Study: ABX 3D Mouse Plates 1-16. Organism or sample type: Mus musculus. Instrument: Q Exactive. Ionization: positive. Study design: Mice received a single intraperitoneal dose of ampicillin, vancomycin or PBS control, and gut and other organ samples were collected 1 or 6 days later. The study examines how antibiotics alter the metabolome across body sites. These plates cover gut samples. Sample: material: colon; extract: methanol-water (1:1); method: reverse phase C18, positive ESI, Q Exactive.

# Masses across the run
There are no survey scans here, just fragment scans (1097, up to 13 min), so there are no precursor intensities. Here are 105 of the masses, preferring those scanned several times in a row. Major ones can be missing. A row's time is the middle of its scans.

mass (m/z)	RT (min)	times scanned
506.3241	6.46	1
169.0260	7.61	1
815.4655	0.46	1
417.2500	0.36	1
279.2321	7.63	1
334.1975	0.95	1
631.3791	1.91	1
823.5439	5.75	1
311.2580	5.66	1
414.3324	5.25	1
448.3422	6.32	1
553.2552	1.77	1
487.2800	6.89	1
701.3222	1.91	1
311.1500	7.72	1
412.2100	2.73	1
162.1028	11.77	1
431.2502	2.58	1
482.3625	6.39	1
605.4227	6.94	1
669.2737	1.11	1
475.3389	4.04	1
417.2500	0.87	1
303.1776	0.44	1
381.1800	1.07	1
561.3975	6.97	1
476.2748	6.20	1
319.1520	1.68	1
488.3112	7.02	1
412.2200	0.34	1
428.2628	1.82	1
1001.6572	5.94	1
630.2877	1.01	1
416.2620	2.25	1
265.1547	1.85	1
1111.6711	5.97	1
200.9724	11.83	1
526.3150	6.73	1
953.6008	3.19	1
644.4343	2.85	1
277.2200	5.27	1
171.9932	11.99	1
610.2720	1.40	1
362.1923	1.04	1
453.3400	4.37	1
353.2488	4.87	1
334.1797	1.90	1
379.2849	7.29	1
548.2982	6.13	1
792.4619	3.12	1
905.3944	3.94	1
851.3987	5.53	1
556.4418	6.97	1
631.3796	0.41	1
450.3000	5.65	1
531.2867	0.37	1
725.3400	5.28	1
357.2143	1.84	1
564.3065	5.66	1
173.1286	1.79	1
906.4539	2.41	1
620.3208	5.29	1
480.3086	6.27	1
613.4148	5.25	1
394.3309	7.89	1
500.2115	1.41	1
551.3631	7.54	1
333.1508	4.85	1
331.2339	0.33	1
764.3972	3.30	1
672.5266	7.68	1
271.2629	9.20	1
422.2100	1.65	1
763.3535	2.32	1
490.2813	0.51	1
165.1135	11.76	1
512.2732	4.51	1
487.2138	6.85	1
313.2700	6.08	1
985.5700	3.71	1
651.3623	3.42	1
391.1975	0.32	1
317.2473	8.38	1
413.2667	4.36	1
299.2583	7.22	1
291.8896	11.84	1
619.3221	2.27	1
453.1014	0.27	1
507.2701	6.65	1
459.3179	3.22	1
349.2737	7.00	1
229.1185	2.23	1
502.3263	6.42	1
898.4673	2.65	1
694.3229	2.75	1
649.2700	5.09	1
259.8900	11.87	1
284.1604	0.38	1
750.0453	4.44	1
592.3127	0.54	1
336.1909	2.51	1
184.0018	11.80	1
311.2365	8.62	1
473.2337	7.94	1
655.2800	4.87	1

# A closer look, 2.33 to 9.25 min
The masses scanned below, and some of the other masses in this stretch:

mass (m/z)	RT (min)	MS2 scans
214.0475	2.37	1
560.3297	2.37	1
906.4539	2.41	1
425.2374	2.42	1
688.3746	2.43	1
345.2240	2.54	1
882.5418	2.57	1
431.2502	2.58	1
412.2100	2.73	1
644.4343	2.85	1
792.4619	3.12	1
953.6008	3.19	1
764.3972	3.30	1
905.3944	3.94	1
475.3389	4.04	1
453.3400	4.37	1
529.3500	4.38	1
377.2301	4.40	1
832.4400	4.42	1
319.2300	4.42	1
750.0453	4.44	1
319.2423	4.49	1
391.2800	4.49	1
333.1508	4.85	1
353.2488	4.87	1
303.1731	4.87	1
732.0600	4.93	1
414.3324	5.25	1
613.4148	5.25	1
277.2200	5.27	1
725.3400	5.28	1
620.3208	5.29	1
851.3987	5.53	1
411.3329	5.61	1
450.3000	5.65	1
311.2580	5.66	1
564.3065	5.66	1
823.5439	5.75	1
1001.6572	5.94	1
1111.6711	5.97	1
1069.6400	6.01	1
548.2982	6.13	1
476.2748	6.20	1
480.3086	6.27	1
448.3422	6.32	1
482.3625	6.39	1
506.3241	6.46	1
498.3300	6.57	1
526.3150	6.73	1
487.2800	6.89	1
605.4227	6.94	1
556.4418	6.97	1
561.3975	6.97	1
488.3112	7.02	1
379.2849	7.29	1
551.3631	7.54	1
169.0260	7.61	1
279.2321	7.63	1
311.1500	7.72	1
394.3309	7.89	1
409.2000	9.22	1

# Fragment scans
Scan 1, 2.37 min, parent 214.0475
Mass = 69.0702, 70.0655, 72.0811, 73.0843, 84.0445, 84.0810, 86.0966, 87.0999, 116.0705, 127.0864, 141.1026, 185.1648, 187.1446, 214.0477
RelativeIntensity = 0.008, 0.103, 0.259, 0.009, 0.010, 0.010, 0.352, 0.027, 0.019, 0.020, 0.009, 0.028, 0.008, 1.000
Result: Best ion formula, uncertain: C10H9NNaO3+. The call may need more than this one scan.

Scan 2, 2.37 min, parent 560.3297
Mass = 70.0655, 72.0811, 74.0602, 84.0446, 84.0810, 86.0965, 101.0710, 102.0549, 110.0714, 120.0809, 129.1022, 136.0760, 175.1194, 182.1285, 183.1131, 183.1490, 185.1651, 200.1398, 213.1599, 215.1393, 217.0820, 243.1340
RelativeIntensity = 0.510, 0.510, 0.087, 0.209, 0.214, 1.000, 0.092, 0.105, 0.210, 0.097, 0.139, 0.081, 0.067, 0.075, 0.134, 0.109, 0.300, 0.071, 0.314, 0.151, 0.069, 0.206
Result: Best ion formula, uncertain: C25H46N5O9+. The call may need more than this one scan.
Assigned peaks: 243.1340 C11H19N2O4+; 217.0820 C8H13N2O5+; 215.1393 C10H19N2O3+; 213.1599 C11H21N2O2+; 200.1398 C9H18N3O2+; 185.1651 C10H21N2O+; 183.1490 C10H19N2O+; 183.1131 C9H15N2O2+; 182.1285 C9H16N3O+; 175.1194 C6H15N4O2+; 136.0760 C8H10NO+; 129.1022 C6H13N2O+; 120.0809 C8H10N+; 110.0714 C5H8N3+; 102.0549 C4H8NO2+; 101.0710 C4H9N2O+; 86.0965 C5H12N+; 84.0810 C5H10N+; 84.0446 C4H6NO+; 74.0602 C3H8NO+; 72.0811 C4H10N+; 70.0655 C4H8N+

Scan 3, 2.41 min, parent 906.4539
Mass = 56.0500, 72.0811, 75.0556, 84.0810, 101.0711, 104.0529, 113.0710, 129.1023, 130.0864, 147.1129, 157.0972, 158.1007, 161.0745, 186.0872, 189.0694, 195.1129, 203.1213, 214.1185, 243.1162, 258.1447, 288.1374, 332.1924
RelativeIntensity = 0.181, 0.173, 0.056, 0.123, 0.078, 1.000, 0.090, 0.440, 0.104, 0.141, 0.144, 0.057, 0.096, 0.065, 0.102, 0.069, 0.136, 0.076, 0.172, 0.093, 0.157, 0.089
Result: Fragments with one fitting formula: 157.0972 C7H13N2O2+, 147.1129 C6H15N2O2+, 130.0864 C6H12NO2+, 129.1023 C6H13N2O+, 113.0710 C5H9N2O+, 101.0711 C4H9N2O+, 84.0810 C5H10N+, 75.0556 C2H7N2O+, 72.0811 C4H10N+, 56.0500 C3H6N+.

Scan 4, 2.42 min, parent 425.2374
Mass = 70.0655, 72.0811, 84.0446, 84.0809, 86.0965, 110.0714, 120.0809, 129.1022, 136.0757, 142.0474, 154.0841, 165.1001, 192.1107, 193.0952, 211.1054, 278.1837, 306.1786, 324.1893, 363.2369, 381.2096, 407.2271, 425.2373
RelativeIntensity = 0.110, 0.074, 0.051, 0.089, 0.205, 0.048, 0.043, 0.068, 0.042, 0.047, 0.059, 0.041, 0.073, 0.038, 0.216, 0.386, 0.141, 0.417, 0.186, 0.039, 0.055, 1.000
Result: C18H34N4NaO6+; most likely C18H34N4O6 as [M+Na]+. No structure assigned.
Assigned peaks: 425.2373 C18H34N4NaO6+ precursor; 407.2271 C18H32N4NaO5+ loss of H2O; 363.2369 C17H32N4NaO3+ loss of CH2O3; 324.1893 C14H27N3NaO4+; 306.1786 C14H25N3NaO3+; 278.1837 C13H25N3NaO2+; 211.1054 C8H16N2NaO3+; 193.0952 C8H14N2NaO2+; 192.1107 C8H15N3NaO+; 165.1001 C7H14N2NaO+; 154.0841 C6H13NNaO2+; 142.0474 C4H9NNaO3+; 136.0757 C8H10NO+; 129.1022 C6H13N2O+; 120.0809 C8H10N+; 110.0714 C5H8N3+; 86.0965 C5H12N+; 84.0809 C5H10N+; 84.0446 C4H6NO+; 72.0811 C4H10N+; 70.0655 C4H8N+

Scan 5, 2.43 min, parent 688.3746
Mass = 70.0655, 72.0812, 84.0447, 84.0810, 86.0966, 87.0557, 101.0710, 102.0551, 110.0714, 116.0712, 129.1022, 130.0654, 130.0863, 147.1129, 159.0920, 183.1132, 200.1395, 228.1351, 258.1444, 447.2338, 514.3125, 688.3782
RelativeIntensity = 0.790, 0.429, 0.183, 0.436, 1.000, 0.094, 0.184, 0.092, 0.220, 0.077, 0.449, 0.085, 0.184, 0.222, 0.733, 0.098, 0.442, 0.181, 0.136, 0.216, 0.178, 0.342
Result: C30H51N9NaO8+; most likely C30H51N9O8 as [M+Na]+. No structure assigned. This ion alone may not settle the call.
Assigned peaks: 688.3782 C30H51N9NaO8+ precursor; 447.2338 C19H32N6NaO5+; 228.1351 C10H18N3O3+; 200.1395 C9H18N3O2+; 183.1132 C9H15N2O2+; 159.0920 C10H11N2+; 147.1129 C6H15N2O2+; 130.0863 C6H12NO2+; 130.0654 C9H8N+; 129.1022 C6H13N2O+; 116.0712 C5H10NO2+; 110.0714 C5H8N3+; 102.0551 C4H8NO2+; 101.0710 C4H9N2O+; 87.0557 C3H7N2O+; 86.0966 C5H12N+; 84.0810 C5H10N+; 84.0447 C4H6NO+; 72.0812 C4H10N+; 70.0655 C4H8N+

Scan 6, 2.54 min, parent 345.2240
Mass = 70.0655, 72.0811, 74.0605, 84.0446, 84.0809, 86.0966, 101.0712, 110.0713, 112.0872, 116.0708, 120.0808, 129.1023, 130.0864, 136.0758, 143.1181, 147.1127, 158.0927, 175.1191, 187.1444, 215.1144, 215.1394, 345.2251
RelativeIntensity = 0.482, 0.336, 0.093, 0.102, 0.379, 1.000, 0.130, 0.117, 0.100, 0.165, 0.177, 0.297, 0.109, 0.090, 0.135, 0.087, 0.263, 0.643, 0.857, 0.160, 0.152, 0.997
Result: Tentatively Gly-Ile-Arg, CCC(C)C(NC(=O)CN)C(=O)NC(CCCN=C(N)N)C(=O)O or a related isomer (C14H28N6O4, [M+H]+). Class: Polypeptides.
Assigned peaks: 345.2251 C14H29N6O4+ precursor; 215.1394 C10H19N2O3+; 215.1144 C8H15N4O3+; 187.1444 C9H19N2O2+; 175.1191 C6H15N4O2+; 158.0927 C6H12N3O2+; 147.1127 C6H15N2O2+; 143.1181 C7H15N2O+; 136.0758 C8H10NO+; 130.0864 C6H12NO2+; 129.1023 C6H13N2O+; 120.0808 C8H10N+; 116.0708 C5H10NO2+; 112.0872 C5H10N3+; 110.0713 C5H8N3+; 101.0712 C4H9N2O+; 86.0966 C5H12N+; 84.0809 C5H10N+; 84.0446 C4H6NO+; 74.0605 C3H8NO+; 72.0811 C4H10N+; 70.0655 C4H8N+

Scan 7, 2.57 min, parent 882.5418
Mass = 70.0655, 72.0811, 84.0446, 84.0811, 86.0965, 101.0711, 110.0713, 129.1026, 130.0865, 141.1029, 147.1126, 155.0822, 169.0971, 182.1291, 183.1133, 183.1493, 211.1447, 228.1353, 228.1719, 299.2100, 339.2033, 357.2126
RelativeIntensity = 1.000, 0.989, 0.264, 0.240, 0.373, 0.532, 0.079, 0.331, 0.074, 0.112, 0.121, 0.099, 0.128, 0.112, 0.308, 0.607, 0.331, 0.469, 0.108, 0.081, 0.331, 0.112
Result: Ion formula C40H72N11O11+; adduct and structure open.
Assigned peaks: 228.1719 C11H22N3O2+; 228.1353 C10H18N3O3+; 211.1447 C11H19N2O2+; 183.1493 C10H19N2O+; 183.1133 C9H15N2O2+; 182.1291 C9H16N3O+; 169.0971 C8H13N2O2+; 155.0822 C7H11N2O2+; 147.1126 C6H15N2O2+; 141.1029 C7H13N2O+; 130.0865 C6H12NO2+; 129.1026 C6H13N2O+; 110.0713 C5H8N3+; 101.0711 C4H9N2O+; 86.0965 C5H12N+; 84.0811 C5H10N+; 84.0446 C4H6NO+; 72.0811 C4H10N+; 70.0655 C4H8N+

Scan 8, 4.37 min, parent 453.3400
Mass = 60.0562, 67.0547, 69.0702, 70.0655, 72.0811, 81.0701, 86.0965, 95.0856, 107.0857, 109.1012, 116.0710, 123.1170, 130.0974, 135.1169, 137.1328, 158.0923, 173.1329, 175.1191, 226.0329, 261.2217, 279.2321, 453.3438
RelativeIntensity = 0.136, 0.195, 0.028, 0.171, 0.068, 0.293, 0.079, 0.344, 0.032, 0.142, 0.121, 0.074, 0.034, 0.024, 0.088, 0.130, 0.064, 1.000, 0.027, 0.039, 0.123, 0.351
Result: Fragments with one fitting formula: 173.1329 C13H17+, 158.0923 C6H12N3O2+, 137.1328 C10H17+, 123.1170 C9H15+, 116.0710 C5H10NO2+, 109.1012 C8H13+, 95.0856 C7H11+, 86.0965 C5H12N+, 81.0701 C6H9+, 72.0811 C4H10N+, 70.0655 C4H8N+, 67.0547 C5H7+. Often a marker: 70.0655 (proline immonium); isomers are possible.

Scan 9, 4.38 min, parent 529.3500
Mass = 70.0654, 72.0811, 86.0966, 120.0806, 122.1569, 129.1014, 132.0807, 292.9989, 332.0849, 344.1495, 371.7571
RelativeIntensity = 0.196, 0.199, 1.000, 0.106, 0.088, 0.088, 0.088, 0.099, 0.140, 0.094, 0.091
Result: Fragments with one fitting formula: 132.0807 C9H10N+, 120.0806 C8H10N+, 86.0966 C5H12N+, 72.0811 C4H10N+, 70.0654 C4H8N+. Often a marker: 86.0966 (leucine or isoleucine immonium), 70.0654 (proline immonium); isomers are possible.

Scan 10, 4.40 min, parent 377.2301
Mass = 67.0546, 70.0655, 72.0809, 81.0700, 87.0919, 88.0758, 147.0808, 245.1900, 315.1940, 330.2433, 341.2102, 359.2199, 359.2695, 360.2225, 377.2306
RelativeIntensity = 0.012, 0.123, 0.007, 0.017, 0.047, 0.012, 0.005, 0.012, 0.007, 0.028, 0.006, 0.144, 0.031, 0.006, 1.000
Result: Tentative formulas, best first: C18H29N6O3+ 0.85. If right, neutral C18H28N6O3, [M+H]+. Assuming C18H29N6O3+: fragments: 359.2199 C18H27N6O2+, 341.2102 C18H25N6O+, 315.1940 C16H23N6O+, 88.0758 C4H10NO+, 87.0919 C4H11N2+, 81.0700 C6H9+, 72.0809 C4H10N+, 70.0655 C4H8N+, 67.0546 C5H7+. Neutral losses: H2O to 359.2199.

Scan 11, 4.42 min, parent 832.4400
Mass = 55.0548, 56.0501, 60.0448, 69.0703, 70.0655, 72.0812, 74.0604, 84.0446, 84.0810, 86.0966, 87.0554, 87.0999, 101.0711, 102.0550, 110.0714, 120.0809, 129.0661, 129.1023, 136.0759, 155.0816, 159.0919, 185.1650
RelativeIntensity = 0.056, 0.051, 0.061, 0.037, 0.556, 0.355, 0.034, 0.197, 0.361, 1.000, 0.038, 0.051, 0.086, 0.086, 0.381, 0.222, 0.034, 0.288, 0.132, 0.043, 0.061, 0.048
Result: Best ion formula, uncertain: C47H58N7O7+.
Assigned peaks: 185.1650 C10H21N2O+; 159.0919 C10H11N2+; 155.0816 C7H11N2O2+; 136.0759 C8H10NO+; 129.1023 C6H13N2O+; 120.0809 C8H10N+; 110.0714 C5H8N3+; 102.0550 C4H8NO2+; 101.0711 C4H9N2O+; 86.0966 C5H12N+; 84.0810 C5H10N+; 84.0446 C4H6NO+; 72.0812 C4H10N+; 70.0655 C4H8N+; 60.0448 C2H6NO+; 56.0501 C3H6N+; 55.0548 C4H7+

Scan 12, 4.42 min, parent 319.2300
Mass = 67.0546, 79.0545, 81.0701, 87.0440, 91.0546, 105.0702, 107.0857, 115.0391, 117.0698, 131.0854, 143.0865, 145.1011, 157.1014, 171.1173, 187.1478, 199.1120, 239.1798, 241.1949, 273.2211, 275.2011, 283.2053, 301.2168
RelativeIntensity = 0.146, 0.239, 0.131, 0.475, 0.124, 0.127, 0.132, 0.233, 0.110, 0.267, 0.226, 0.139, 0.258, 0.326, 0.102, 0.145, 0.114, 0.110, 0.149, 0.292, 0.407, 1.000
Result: Fragments with one fitting formula: 117.0698 C9H9+, 115.0391 C5H7O3+, 107.0857 C8H11+, 105.0702 C8H9+, 91.0546 C7H7+, 87.0440 C4H7O2+, 81.0701 C6H9+, 79.0545 C6H7+, 67.0546 C5H7+.

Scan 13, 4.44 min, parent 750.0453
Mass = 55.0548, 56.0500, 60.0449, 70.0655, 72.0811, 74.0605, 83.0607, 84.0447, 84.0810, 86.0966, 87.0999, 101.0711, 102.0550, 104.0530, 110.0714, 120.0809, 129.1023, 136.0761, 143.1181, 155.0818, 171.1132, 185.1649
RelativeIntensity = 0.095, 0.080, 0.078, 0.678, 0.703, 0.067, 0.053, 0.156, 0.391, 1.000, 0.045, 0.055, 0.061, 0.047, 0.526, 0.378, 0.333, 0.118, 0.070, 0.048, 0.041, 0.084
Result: Fragments with one fitting formula: 143.1181 C7H15N2O+, 136.0761 C8H10NO+, 129.1023 C6H13N2O+, 120.0809 C8H10N+, 110.0714 C5H8N3+, 102.0550 C4H8NO2+, 101.0711 C4H9N2O+, 86.0966 C5H12N+, 84.0810 C5H10N+, 84.0447 C4H6NO+, 83.0607 C4H7N2+, 74.0605 C3H8NO+, 72.0811 C4H10N+, 70.0655 C4H8N+, 60.0449 C2H6NO+, 56.0500 C3H6N+, 55.0548 C4H7+. Often a marker: 120.0809 (phenylalanine immonium), 110.0714 (histidine immonium), 86.0966 (leucine or isoleucine immonium); isomers are possible.

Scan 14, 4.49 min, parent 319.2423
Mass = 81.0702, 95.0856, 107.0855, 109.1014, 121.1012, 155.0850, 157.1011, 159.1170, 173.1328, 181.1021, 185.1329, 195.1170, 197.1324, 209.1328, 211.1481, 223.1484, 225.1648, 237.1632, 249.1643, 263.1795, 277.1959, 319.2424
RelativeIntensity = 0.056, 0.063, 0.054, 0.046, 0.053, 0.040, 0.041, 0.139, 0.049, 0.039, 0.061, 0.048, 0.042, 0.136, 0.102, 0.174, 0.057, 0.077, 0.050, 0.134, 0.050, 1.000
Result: Best ion formula, uncertain: C24H31+.
Assigned peaks: 319.2424 C24H31+ precursor; 277.1959 C21H25+ loss of C3H6; 263.1795 C20H23+ loss of C4H8; 249.1643 C19H21+ loss of C5H10; 237.1632 C18H21+ loss of C6H10; 225.1648 C17H21+ loss of C7H10; 223.1484 C17H19+ loss of C7H12; 211.1481 C16H19+; 209.1328 C16H17+; 197.1324 C15H17+; 195.1170 C15H15+; 185.1329 C14H17+; 181.1021 C14H13+; 173.1328 C13H17+; 159.1170 C12H15+; 157.1011 C12H13+; 155.0850 C12H11+; 121.1012 C9H13+; 109.1014 C8H13+; 107.0855 C8H11+; 95.0856 C7H11+; 81.0702 C6H9+

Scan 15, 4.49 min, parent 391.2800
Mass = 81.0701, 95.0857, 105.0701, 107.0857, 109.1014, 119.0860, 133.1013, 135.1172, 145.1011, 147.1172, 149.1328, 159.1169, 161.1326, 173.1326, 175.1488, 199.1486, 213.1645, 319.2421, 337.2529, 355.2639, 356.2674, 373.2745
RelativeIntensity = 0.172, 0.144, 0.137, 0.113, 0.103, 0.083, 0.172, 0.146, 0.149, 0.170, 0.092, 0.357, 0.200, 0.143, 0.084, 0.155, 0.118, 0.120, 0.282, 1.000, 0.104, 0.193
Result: Fragments with one fitting formula: 173.1326 C13H17+, 161.1326 C12H17+, 159.1169 C12H15+, 149.1328 C11H17+, 147.1172 C11H15+, 145.1011 C11H13+, 135.1172 C10H15+, 133.1013 C10H13+, 119.0860 C9H11+, 109.1014 C8H13+, 107.0857 C8H11+, 105.0701 C8H9+, 95.0857 C7H11+, 81.0701 C6H9+.

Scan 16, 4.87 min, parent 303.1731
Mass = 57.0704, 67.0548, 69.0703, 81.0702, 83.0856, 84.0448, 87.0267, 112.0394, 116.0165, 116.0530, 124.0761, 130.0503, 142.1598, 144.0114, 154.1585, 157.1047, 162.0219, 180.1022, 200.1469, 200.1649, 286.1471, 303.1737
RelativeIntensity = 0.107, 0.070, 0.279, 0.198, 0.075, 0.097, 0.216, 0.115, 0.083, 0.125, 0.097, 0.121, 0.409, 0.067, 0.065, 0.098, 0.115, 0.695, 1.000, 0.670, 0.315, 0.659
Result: Ion formula C14H27N2O3S+; adduct and structure open.
Assigned peaks: 303.1737 C14H27N2O3S+ precursor; 286.1471 C14H24NO3S+ loss of NH3; 200.1649 C11H22NO2+; 200.1469 C11H22NS+; 180.1022 C10H14NO2+; 162.0219 C5H8NO3S+; 157.1047 C9H17S+; 154.1585 C10H20N+; 144.0114 C5H6NO2S+; 142.1598 C9H20N+; 130.0503 C5H8NO3+; 124.0761 C7H10NO+; 116.0530 C5H10NS+; 116.0165 C4H6NOS+; 112.0394 C5H6NO2+; 87.0267 C4H7S+; 84.0448 C4H6NO+; 83.0856 C6H11+; 81.0702 C6H9+; 69.0703 C5H9+; 67.0548 C5H7+; 57.0704 C4H9+

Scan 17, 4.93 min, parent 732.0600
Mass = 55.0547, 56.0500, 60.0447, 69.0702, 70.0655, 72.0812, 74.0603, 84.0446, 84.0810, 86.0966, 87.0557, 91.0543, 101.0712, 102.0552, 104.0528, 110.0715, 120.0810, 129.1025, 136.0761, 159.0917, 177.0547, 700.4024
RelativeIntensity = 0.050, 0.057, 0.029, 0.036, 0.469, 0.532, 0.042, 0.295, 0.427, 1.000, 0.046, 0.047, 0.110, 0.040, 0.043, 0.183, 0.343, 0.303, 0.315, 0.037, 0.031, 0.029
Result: Fragments with one fitting formula: 136.0761 C8H10NO+, 129.1025 C6H13N2O+, 120.0810 C8H10N+, 110.0715 C5H8N3+, 101.0712 C4H9N2O+, 86.0966 C5H12N+, 84.0810 C5H10N+, 84.0446 C4H6NO+, 72.0812 C4H10N+, 70.0655 C4H8N+, 56.0500 C3H6N+, 55.0547 C4H7+. Often a marker: 136.0761 (tyrosine immonium), 120.0810 (phenylalanine immonium), 110.0715 (histidine immonium); isomers are possible.

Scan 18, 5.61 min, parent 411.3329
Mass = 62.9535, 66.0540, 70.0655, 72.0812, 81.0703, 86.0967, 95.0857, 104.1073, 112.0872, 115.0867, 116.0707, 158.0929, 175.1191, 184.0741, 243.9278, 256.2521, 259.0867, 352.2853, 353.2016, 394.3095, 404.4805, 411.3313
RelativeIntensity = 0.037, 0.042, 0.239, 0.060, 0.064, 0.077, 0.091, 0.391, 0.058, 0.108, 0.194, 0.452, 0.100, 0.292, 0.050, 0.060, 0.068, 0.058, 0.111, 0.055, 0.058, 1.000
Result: Formula C22H42N4O3 ([M+H]+), rings plus double bonds: 4. No structure assigned.
Assigned peaks: 411.3313 C22H43N4O3+ precursor; 352.2853 C21H38NO3+ loss of CH5N3; 175.1191 C6H15N4O2+; 158.0929 C6H12N3O2+; 116.0707 C5H10NO2+; 115.0867 C5H11N2O+; 112.0872 C5H10N3+; 104.1073 C5H14NO+; 95.0857 C7H11+; 86.0967 C5H12N+; 81.0703 C6H9+; 72.0812 C4H10N+; 70.0655 C4H8N+

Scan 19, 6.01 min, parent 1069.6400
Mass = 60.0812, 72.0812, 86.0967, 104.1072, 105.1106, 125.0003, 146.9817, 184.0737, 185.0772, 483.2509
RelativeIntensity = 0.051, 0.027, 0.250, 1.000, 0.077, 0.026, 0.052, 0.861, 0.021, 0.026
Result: Fragments with one fitting formula: 104.1072 C5H14NO+, 86.0967 C5H12N+, 60.0812 C3H10N+. Often a marker: 104.1072 (choline); isomers are possible.

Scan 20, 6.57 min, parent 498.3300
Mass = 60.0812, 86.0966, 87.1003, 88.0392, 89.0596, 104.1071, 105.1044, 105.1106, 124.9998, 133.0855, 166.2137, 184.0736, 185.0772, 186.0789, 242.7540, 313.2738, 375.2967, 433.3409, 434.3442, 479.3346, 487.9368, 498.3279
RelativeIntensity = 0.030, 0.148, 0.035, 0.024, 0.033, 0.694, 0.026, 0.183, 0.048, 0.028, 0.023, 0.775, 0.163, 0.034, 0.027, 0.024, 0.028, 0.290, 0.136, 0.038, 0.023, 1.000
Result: Fragments with one fitting formula: 104.1071 C5H14NO+, 86.0966 C5H12N+. Often a marker: 104.1071 (choline); isomers are possible.

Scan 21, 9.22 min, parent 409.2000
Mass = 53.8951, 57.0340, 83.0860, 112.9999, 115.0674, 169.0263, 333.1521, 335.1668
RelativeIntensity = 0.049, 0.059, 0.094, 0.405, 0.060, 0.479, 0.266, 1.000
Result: Fragments with one fitting formula: 83.0860 C6H11+, 57.0340 C3H5O+.

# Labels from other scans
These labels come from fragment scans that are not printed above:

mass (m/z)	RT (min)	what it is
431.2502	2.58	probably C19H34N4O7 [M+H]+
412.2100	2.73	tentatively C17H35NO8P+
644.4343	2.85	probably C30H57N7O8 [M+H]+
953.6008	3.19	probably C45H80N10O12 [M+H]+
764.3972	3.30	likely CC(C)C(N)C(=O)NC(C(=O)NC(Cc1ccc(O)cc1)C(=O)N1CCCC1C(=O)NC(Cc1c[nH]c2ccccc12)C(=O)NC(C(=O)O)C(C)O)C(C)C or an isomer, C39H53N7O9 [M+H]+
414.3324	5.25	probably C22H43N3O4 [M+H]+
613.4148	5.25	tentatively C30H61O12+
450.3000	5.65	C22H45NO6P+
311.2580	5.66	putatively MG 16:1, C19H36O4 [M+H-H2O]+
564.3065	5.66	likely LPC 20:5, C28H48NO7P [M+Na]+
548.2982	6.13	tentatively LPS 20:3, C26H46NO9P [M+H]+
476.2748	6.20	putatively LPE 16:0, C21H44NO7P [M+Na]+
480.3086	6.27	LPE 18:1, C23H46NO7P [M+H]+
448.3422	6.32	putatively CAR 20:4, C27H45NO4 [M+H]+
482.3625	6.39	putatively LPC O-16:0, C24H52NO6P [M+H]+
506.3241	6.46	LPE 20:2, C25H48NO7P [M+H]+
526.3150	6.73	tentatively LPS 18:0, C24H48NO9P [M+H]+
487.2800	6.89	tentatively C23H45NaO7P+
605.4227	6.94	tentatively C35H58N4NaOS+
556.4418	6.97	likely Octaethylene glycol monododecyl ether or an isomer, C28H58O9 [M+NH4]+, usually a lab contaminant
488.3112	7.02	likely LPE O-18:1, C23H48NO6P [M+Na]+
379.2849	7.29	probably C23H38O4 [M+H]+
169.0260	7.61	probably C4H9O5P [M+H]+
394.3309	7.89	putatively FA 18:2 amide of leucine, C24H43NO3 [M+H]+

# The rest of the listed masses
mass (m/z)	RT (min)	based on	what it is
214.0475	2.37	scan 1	tentatively C10H9NNaO3+
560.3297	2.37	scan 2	tentatively C25H46N5O9+
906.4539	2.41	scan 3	unknown
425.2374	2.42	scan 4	probably C18H34N4O6 [M+Na]+
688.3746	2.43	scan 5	probably C30H51N9O8 [M+Na]+
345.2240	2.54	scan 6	tentatively Gly-Ile-Arg or an isomer, C14H28N6O4 [M+H]+
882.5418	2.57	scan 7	C40H72N11O11+
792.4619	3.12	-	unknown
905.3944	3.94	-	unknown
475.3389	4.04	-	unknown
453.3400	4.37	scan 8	unknown
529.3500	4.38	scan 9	unknown
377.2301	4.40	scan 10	unknown
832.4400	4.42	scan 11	tentatively C47H58N7O7+
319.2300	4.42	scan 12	unknown
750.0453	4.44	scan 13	unknown
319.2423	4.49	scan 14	tentatively C24H31+
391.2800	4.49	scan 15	unknown
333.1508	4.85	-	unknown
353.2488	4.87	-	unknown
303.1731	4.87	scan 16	C14H27N2O3S+
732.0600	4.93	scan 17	unknown
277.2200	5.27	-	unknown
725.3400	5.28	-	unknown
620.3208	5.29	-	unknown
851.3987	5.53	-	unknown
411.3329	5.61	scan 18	probably C22H42N4O3 [M+H]+
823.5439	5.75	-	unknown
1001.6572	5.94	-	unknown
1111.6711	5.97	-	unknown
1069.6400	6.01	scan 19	unknown
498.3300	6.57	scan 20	unknown
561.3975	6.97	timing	probably [M+Na]+ of the molecule that gives 556.4418 (likely Octaethylene glycol monododecyl ether or an isomer), usually a lab contaminant
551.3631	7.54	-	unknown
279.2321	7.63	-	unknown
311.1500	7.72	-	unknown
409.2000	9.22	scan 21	unknown

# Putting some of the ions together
- At 6.97 min, 2 masses probably come from one molecule, likely Octaethylene glycol monododecyl ether or an isomer (C28H58O9), usually a lab contaminant: 556.4418 [M+NH4]+ and 561.3975 [M+Na]+.